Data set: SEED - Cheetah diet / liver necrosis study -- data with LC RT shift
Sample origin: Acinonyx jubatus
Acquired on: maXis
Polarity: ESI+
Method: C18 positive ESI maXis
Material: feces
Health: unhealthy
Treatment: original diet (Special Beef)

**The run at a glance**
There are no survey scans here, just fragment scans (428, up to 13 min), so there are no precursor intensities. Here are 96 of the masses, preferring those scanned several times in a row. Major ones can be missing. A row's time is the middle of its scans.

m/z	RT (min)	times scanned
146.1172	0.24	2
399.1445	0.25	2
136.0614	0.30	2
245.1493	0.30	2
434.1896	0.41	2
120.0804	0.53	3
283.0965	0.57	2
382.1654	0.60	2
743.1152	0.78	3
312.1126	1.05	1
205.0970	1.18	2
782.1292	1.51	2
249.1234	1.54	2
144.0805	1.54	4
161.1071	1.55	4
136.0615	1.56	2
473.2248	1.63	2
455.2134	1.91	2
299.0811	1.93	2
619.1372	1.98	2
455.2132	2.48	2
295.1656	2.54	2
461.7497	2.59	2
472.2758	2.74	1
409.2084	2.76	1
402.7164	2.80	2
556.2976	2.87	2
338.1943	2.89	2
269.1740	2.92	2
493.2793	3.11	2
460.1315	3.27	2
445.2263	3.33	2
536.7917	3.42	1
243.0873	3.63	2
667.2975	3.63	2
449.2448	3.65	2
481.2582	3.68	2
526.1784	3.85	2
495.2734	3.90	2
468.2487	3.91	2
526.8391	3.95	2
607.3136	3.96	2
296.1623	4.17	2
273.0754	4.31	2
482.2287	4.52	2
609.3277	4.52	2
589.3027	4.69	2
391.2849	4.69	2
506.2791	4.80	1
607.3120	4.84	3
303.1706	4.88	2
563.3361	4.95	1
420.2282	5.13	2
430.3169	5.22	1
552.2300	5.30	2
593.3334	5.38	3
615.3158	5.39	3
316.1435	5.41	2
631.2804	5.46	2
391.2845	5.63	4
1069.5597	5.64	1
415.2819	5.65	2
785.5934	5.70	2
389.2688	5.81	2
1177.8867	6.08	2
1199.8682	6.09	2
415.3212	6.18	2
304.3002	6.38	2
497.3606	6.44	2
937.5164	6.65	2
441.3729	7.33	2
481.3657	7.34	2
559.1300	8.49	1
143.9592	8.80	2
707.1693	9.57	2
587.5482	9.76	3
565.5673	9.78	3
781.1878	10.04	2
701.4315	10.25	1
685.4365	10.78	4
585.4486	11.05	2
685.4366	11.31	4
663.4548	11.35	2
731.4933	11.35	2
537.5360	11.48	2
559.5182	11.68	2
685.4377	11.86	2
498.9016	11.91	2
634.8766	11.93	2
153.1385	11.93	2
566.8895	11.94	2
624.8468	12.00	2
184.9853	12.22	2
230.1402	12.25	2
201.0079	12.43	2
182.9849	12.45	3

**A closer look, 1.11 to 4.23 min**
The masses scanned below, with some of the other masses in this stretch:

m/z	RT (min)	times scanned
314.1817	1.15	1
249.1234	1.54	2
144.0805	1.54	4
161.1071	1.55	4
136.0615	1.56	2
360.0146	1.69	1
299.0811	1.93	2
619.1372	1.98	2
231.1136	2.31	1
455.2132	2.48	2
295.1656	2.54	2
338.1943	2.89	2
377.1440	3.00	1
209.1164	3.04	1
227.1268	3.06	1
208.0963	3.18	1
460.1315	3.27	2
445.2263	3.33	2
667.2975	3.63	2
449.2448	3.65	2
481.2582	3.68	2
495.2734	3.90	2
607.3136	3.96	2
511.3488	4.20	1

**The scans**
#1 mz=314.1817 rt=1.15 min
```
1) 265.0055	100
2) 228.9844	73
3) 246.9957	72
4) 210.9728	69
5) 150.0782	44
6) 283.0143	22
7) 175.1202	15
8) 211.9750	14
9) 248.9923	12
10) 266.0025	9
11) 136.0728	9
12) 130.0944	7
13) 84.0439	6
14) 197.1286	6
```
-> Small ions: 84.0439 C4H6NO+.

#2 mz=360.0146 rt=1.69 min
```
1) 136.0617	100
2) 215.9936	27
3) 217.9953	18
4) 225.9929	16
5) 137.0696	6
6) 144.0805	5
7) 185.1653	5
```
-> Small ions: 144.0805 C10H10N+, 136.0617 C5H6N5+. Commonly read as 136.0617 (protonated adenine), though other structures fit.

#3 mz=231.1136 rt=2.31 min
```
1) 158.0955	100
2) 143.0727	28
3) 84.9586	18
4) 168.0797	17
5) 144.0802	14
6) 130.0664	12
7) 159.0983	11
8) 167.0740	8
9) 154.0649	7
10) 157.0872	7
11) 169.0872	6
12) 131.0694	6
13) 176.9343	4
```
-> Likely Tetrahydroharman-3-carboxylic acid, CC1NC(C(=O)O)Cc2c1[nH]c1ccccc21 (C13H14N2O2, [M+H]+). Class: Harmala alkaloids.
Candidates for C13H14N2O2 [M+H]+, with the chance of each:
- 84% Tetrahydroharman-3-carboxylic acid, CC1NC(C(=O)O)Cc2c1[nH]c1ccccc21
- 16% other
Peak formulas, by exact mass:
- 168.0797 C12H10N+ loss of CH5NO2
- 158.0955 C11H12N+ loss of C2H3NO2
- 154.0649 C11H8N+ loss of C2H7NO2
- 144.0802 C10H10N+ loss of C3H5NO2
- 143.0727 C10H9N+•

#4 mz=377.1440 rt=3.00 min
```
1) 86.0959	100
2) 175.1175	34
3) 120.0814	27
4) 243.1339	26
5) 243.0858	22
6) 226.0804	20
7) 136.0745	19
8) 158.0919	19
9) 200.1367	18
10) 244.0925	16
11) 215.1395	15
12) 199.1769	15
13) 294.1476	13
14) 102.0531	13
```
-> [M+H]+ of C17H20N4O6; probably Riboflavin, Cc1cc2nc3c(=O)[nH]c(=O)nc-3n(CC(O)C(O)C(O)CO)c2cc1C or a near isomer. Class: Pteridines and derivatives.
Candidates for C17H20N4O6 [M+H]+, with the chance of each:
- 42% Riboflavin, Cc1cc2nc3c(=O)[nH]c(=O)nc-3n(CC(O)C(O)C(O)CO)c2cc1C
- 9% Cc1cc2nc(-c3nnco3)c(=O)n(CC(O)C(O)C(O)CO)c2cc1C
- 7% Cc1cc2nc3[nH]c(=O)n(CC(O)C(O)C(O)CO)c(=O)c3nc2cc1C
- 5% Cc1cccc2c1nc1c(=O)n(C)c(=O)nc-1n2CC(O)C(O)C(O)CO
- 4% Cc1cc2nc3c(=O)[nH]c(=O)[nH]c3nc2cc1CCC(O)C(O)C(O)CO
- 33% other
Peak formulas, by exact mass:
- 244.0925 C9H14N3O5+
- 243.0858 C11H15O6+
- 158.0919 C6H12N3O2+
- 120.0814 C8H10N+
- 86.0959 C5H12N+

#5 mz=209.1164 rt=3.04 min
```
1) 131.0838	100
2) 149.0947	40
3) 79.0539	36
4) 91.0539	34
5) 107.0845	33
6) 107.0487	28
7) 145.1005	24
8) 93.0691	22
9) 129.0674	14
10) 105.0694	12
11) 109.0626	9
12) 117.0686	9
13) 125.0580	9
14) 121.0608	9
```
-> Tentative composition C12H17O3+. This ion alone may not settle the call.
Peak formulas, by exact mass:
- 145.1005 C11H13+ loss of CH2O2 + H2O
- 107.0845 C8H11+
- 107.0487 C7H7O+
- 105.0694 C8H9+
- 93.0691 C7H9+
- 91.0539 C7H7+
- 79.0539 C6H7+

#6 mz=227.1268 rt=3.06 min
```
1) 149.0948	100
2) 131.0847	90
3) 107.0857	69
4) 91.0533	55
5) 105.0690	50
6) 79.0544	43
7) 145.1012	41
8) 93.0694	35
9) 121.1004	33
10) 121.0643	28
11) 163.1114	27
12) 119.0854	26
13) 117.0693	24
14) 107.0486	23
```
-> [M+H]+ of 12-hydroxyjasmonic acid (C12H18O4); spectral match. O=C(O)CC1CCC(=O)C1CC=CCCO No standard was run, so an isomer is possible.
Peak formulas, by exact mass:
- 163.1114 C11H15O+ loss of CH2O2 + H2O
- 149.0948 C10H13O+ loss of C2H6O3
- 145.1012 C11H13+
- 131.0847 C10H11+
- 121.1004 C9H13+
- 121.0643 C8H9O+
- 119.0854 C9H11+
- 117.0693 C9H9+
- 107.0857 C8H11+
- 107.0486 C7H7O+
- 105.0690 C8H9+
- 93.0694 C7H9+
- 91.0533 C7H7+
- 79.0544 C6H7+

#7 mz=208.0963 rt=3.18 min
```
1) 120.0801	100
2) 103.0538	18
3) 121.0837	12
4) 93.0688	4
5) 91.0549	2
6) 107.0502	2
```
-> Putatively N-acetylphenylalanine (C11H13NO3, [M+H]+): CC(O)=NC(Cc1ccccc1)C(=O)O Isomers are not excluded.
Peak formulas, by exact mass:
- 120.0801 C8H10N+ phenylalanine immonium
- 103.0538 C8H7+
- 93.0688 C7H9+ from *Cc1ccccc1
- 91.0549 C7H7+ benzyl/tropylium

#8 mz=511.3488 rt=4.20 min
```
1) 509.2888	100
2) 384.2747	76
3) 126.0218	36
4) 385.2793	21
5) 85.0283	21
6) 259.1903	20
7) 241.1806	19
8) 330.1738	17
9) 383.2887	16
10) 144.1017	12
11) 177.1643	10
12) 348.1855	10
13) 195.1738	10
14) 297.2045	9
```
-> Small ions: 144.1017 C7H14NO2+, 85.0283 C4H5O2+.

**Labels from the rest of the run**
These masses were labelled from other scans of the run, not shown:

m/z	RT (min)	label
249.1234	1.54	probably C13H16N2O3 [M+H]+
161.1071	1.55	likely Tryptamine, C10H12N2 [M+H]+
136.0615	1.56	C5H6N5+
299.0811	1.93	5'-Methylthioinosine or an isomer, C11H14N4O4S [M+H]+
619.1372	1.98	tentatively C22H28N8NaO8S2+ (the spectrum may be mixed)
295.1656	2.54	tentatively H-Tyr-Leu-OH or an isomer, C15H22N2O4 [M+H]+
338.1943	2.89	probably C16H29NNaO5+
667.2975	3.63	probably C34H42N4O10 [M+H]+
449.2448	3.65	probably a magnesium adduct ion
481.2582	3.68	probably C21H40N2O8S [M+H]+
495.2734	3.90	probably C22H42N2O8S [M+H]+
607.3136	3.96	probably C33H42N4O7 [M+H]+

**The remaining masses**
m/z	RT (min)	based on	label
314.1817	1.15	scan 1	unassigned
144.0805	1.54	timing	probably [M+H-NH3]+ of the molecule that gives 161.1071 (likely Tryptamine)
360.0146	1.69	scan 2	unassigned
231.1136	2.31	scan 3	likely Tetrahydroharman-3-carboxylic acid, C13H14N2O2 [M+H]+
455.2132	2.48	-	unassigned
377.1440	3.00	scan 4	likely Riboflavin or an isomer, C17H20N4O6 [M+H]+
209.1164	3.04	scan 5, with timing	probably [M+H-H2O]+ of the molecule that gives 227.1268 (putatively 12-hydroxyjasmonic acid)
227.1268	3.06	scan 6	putatively 12-hydroxyjasmonic acid, C12H18O4 [M+H]+
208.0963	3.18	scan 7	putatively N-acetylphenylalanine, C11H13NO3 [M+H]+
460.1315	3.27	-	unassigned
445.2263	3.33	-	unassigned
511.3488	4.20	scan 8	unassigned

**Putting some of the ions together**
- At 1.55 min, 2 masses probably come from one molecule, likely Tryptamine (C10H12N2): 161.1071 [M+H]+ and 144.0805 [M+H-NH3]+.
- At 3.06 min, 2 masses probably come from one molecule, putatively 12-hydroxyjasmonic acid (C12H18O4): 227.1268 [M+H]+ and 209.1164 [M+H-H2O]+.